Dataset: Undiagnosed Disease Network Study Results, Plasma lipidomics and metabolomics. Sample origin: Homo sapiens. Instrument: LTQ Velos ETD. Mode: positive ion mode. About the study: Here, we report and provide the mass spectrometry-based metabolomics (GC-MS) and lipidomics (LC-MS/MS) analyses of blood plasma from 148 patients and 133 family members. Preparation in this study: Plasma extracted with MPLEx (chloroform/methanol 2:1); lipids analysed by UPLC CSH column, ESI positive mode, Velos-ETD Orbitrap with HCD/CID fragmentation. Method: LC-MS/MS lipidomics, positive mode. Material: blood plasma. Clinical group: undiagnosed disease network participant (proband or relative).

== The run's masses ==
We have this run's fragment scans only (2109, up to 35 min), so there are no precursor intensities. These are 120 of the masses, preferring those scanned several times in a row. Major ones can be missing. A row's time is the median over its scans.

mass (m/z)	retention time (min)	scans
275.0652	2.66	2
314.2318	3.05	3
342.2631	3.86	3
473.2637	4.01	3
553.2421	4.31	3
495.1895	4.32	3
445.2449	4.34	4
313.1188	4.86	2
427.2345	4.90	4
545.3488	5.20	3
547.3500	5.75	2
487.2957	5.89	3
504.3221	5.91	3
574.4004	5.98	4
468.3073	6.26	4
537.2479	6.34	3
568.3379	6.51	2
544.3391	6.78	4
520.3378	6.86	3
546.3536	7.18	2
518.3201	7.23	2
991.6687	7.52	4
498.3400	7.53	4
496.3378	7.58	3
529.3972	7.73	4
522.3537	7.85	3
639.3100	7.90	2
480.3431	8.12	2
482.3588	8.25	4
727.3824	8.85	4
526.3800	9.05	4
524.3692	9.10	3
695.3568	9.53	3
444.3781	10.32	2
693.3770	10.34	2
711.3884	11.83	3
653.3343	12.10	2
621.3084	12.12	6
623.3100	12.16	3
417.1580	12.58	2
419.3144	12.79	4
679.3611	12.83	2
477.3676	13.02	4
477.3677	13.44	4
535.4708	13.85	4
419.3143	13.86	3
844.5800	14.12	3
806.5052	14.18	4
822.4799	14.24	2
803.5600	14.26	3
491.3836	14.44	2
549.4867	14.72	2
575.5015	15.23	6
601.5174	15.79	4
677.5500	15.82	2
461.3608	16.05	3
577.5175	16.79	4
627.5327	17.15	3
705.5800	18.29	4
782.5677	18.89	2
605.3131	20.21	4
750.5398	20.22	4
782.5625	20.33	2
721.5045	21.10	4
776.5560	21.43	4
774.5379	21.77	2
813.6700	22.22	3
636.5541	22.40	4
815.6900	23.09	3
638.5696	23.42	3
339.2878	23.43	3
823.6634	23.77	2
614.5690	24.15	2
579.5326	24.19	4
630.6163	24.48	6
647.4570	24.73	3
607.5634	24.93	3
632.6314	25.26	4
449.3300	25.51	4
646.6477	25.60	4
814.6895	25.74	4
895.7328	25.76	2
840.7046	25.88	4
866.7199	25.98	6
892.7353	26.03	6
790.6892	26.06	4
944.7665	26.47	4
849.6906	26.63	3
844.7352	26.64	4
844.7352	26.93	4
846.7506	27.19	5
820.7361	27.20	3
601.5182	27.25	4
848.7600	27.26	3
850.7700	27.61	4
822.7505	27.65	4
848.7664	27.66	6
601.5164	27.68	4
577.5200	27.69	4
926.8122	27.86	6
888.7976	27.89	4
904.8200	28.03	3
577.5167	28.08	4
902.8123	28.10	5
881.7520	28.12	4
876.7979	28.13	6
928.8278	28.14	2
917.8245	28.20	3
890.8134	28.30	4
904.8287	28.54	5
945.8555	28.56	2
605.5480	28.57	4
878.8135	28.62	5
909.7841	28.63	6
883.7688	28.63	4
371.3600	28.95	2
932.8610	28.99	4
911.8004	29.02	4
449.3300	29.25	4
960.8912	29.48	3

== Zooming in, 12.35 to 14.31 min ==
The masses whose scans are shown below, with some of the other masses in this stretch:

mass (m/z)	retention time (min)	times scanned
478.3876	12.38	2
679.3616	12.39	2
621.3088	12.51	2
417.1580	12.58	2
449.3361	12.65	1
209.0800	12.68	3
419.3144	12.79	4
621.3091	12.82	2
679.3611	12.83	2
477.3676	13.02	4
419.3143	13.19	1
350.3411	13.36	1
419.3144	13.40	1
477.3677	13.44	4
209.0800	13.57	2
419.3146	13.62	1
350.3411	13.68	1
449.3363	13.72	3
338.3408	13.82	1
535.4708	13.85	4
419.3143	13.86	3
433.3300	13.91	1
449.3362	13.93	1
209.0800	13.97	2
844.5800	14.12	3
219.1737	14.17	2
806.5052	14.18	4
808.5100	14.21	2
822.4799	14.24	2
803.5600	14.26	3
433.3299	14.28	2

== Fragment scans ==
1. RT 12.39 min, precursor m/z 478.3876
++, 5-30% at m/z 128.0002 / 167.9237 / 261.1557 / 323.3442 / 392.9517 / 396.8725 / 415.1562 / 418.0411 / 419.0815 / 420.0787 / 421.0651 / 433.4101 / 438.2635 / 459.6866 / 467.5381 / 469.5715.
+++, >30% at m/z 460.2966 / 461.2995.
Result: Ion formula probably C29H52NO4+. A better scan would help confirm this. Much of the strong signal is not assigned to this ion.

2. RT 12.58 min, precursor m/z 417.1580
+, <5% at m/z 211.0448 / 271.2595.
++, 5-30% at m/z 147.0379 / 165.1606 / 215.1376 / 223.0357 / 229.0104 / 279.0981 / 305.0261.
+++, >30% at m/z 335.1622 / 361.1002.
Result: Ion formula probably C19H31O6P2+. A better scan would help confirm this. Much of the strong signal is not assigned to this ion.

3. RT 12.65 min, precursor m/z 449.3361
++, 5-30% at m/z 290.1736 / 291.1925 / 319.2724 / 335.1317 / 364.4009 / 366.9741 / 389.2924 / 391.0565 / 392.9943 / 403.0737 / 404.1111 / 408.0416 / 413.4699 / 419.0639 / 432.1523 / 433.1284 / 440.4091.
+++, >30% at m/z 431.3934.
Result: Ion formula probably C26H45N2O4+. A better scan would help confirm this. Much of the strong signal is not assigned to this ion.

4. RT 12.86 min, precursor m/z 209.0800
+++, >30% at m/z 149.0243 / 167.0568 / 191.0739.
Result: Likely formula C11H12O4 ([M+H]+, ion C11H13O4+). Much of the strong signal is not assigned to this ion.

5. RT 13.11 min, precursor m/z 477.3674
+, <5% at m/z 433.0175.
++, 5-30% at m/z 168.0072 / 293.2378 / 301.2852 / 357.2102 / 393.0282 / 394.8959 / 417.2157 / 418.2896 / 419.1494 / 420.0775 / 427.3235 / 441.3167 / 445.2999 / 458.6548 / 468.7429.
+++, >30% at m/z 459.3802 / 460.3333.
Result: Ion formula probably C28H49N2O4+. A better scan would help confirm this.

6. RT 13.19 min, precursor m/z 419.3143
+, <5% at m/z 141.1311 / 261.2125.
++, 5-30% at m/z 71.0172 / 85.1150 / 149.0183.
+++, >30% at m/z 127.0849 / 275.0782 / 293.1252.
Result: The ion is C26H43O4+. A better scan would help confirm this. Much of the strong signal is not assigned to this ion.

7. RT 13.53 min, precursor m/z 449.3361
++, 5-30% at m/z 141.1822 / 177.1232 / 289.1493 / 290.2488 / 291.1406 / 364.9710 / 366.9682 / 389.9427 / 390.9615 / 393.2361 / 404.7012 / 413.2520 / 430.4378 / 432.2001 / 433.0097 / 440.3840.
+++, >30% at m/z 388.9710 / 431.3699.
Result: Ion formula probably C26H45N2O4+. A better scan would help confirm this. Much of the strong signal is not assigned to this ion.

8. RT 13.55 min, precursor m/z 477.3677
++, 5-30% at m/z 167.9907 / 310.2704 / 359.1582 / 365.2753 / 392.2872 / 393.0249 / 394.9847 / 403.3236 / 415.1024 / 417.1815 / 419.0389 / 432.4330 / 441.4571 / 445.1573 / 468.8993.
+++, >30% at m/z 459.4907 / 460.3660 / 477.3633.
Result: Ion formula probably C28H49N2O4+. A better scan would help confirm this.

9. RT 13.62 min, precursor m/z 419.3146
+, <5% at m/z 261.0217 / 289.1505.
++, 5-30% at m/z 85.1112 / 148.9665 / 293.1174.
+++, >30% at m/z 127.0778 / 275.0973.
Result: The ion is C26H43O4+. A better scan would help confirm this. Much of the strong signal is not assigned to this ion.

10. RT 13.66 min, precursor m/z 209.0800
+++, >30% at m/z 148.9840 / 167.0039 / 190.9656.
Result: Ion formula probably C11H13O4+. Much of the strong signal is not assigned to this ion.

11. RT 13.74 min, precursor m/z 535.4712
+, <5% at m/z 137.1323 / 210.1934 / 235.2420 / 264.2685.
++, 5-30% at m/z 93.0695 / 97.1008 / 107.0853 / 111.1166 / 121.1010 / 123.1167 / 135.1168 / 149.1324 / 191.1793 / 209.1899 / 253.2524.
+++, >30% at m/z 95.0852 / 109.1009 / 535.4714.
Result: Ion formula probably C34H63O4+.
Peak assignments: m/z 93.0695 C7H9+ | m/z 95.0852 C7H11+ | m/z 97.1008 C7H13+ | m/z 107.0853 C8H11+ | m/z 109.1009 C8H13+ | m/z 111.1166 C8H15+ | m/z 121.1010 C9H13+ | m/z 123.1167 C9H15+ | m/z 135.1168 C10H15+ | m/z 137.1323 C10H17+ | m/z 149.1324 C11H17+ | m/z 191.1793 C14H23+ | m/z 209.1899 C14H25O+ | m/z 235.2420 C17H31+ | m/z 253.2524 C17H33O+ | m/z 535.4714 precursor

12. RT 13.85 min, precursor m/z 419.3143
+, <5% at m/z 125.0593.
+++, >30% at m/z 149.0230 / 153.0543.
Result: Likely formula C26H42O4 ([M+H]+, ion C26H43O4+). Likely class: Benzene and substituted derivatives.
Possible structures for C26H42O4 [M+H]+ (probability): Diisononyl phthalate, CC(C)CCCCCCOC(=O)c1ccccc1C(=O)OCCCCCCC(C)C, p=27% | Dinonyl phthalate, CCCCCCCCCOC(=O)c1ccccc1C(=O)OCCCCCCCCC, p=4% | Octyl decyl phthalate, CCCCCCCCCCOC(=O)c1ccccc1C(=O)OCCCCCCCC, p=3% | other, p=66%
Peak assignments: m/z 125.0593 C7H9O2+ | m/z 149.0230 C8H5O3+ | m/z 153.0543 C8H9O3+

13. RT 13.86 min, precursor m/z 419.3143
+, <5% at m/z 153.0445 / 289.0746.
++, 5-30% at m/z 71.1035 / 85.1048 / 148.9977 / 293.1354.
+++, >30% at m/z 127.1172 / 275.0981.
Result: Ion formula probably C26H43O4+. A better scan would help confirm this. Much of the strong signal is not assigned to this ion.

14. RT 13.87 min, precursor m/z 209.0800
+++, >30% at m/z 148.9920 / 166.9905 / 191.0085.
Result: Ion formula probably C11H13O4+. Much of the strong signal is not assigned to this ion.

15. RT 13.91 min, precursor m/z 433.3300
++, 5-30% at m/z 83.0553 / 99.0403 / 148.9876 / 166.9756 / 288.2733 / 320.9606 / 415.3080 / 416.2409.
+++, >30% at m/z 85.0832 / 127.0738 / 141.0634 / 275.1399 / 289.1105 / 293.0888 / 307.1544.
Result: Ion formula probably C27H45O4+. A better scan would help confirm this. Much of the strong signal is not assigned to this ion.

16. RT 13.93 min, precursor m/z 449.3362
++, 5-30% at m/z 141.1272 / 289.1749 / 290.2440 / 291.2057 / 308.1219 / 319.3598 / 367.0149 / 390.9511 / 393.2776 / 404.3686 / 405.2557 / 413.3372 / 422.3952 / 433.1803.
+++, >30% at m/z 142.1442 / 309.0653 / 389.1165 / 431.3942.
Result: Ion formula probably C26H45N2O4+. A better scan would help confirm this. Much of the strong signal is not assigned to this ion.

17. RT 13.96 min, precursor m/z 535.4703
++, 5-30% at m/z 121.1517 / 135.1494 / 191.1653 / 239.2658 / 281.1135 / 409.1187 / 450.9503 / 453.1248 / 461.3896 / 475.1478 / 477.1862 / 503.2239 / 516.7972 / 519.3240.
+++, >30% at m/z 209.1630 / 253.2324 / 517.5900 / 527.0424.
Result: The ion is C34H63O4+. A better scan would help confirm this. Much of the strong signal is not assigned to this ion.

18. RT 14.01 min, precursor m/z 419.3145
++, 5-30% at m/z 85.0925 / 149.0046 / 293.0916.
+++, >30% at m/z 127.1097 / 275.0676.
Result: The ion is C26H43O4+. A better scan would help confirm this. Much of the strong signal is not assigned to this ion.

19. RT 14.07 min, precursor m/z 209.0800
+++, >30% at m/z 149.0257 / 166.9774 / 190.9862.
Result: Ion formula probably C11H13O4+. Much of the strong signal is not assigned to this ion.

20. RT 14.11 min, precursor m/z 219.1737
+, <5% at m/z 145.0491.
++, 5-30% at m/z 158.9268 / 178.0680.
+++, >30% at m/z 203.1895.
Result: Ion formula probably C15H23O+. A better scan would help confirm this. Much of the strong signal is not assigned to this ion.

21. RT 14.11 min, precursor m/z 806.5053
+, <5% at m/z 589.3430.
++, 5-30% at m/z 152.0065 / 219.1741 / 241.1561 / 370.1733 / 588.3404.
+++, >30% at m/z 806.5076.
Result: [M+Na]+ of C48H69N3O6; a weak lead is CC(C)Cc1cc(Cn2c(=O)n(Cc3cc(CC(C)C)c(O)c(C(C)(C)C)c3)c(=O)n(Cc3cc(CC(C)C)c(O)c(C(C)(C)C)c3)c2=O)cc(C(C)(C)C)c1O or something close to it. Likely class: Benzene and substituted derivatives.
Peak assignments: m/z 152.0065 C3H3N3NaO3+ | m/z 219.1741 C15H23O+ | m/z 241.1561 C15H22NaO+ | m/z 370.1733 C18H25N3NaO4+ | m/z 806.5076 precursor

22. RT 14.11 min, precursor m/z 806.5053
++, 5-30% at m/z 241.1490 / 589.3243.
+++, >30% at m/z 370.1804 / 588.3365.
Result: Ion formula probably C48H69N3NaO6+. A better scan would help confirm this.

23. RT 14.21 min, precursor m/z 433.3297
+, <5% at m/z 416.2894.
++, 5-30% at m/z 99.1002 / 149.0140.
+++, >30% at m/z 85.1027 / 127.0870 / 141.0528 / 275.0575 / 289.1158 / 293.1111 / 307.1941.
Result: Ion formula probably C27H45O4+. A better scan would help confirm this. Much of the strong signal is not assigned to this ion.

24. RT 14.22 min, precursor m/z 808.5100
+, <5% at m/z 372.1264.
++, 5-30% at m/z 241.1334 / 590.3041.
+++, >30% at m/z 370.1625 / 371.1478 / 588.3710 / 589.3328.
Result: Ion formula probably C48H69N3NaO6+. What was isolated is the M+2 isotope of that ion.

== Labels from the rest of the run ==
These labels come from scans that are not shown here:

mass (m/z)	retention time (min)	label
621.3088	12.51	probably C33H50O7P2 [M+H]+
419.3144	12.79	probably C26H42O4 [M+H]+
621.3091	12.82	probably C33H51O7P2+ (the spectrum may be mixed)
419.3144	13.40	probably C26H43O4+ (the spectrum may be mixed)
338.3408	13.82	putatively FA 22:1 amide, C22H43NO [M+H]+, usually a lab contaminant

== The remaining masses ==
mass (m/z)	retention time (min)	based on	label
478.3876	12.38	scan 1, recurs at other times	tentatively C29H52NO4+ (the spectrum may be mixed) (perhaps background, or a peak's tail)
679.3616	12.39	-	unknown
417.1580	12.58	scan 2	tentatively C19H31O6P2+ (the spectrum may be mixed)
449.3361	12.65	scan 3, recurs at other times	tentatively C26H45N2O4+ (the spectrum may be mixed) (perhaps background, or a peak's tail)
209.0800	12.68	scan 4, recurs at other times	probably C11H12O4 [M+H]+ (the spectrum may be mixed) (perhaps background, or a peak's tail)
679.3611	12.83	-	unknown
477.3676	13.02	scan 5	tentatively C28H49N2O4+
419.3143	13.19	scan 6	probably C26H43O4+ (the spectrum may be mixed)
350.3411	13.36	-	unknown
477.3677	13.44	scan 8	tentatively C28H49N2O4+
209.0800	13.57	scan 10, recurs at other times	tentatively C11H13O4+ (the spectrum may be mixed) (perhaps background, or a peak's tail)
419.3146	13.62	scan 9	probably C26H43O4+ (the spectrum may be mixed)
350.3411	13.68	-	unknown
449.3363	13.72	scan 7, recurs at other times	tentatively C26H45N2O4+ (the spectrum may be mixed) (perhaps background, or a peak's tail)
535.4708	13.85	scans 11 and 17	tentatively C34H63O4+
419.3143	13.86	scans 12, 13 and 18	probably C26H42O4 [M+H]+
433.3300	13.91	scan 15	tentatively C27H45O4+ (the spectrum may be mixed)
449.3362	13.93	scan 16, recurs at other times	tentatively C26H45N2O4+ (the spectrum may be mixed) (perhaps background, or a peak's tail)
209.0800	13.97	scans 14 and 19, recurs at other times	tentatively C11H13O4+ (the spectrum may be mixed) (perhaps background, or a peak's tail)
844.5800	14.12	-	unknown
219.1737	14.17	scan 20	tentatively C15H23O+ (the spectrum may be mixed)
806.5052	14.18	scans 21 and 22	tentatively CC(C)Cc1cc(Cn2c(=O)n(Cc3cc(CC(C)C)c(O)c(C(C)(C)C)c3)c(=O)n(Cc3cc(CC(C)C)c(O)c(C(C)(C)C)c3)c2=O)cc(C(C)(C)C)c1O or an isomer, C48H69N3O6 [M+Na]+, usually a lab contaminant
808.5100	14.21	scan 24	perhaps an isotope peak of C48H69N3NaO6+
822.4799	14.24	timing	probably [M+K]+ of the molecule that gives 806.5052 (C48H69N3O6), usually a lab contaminant
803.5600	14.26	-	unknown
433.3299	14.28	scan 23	tentatively C27H45O4+ (the spectrum may be mixed)

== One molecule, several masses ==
- At 14.18 min, 2 masses probably come from one molecule, tentatively CC(C)Cc1cc(Cn2c(=O)n(Cc3cc(CC(C)C)c(O)c(C(C)(C)C)c3)c(=O)n(Cc3cc(CC(C)C)c(O)c(C(C)(C)C)c3)c2=O)cc(C(C)(C)C)c1O or an isomer (C48H69N3O6), usually a lab contaminant: 806.5052 [M+Na]+ and 822.4799 [M+K]+.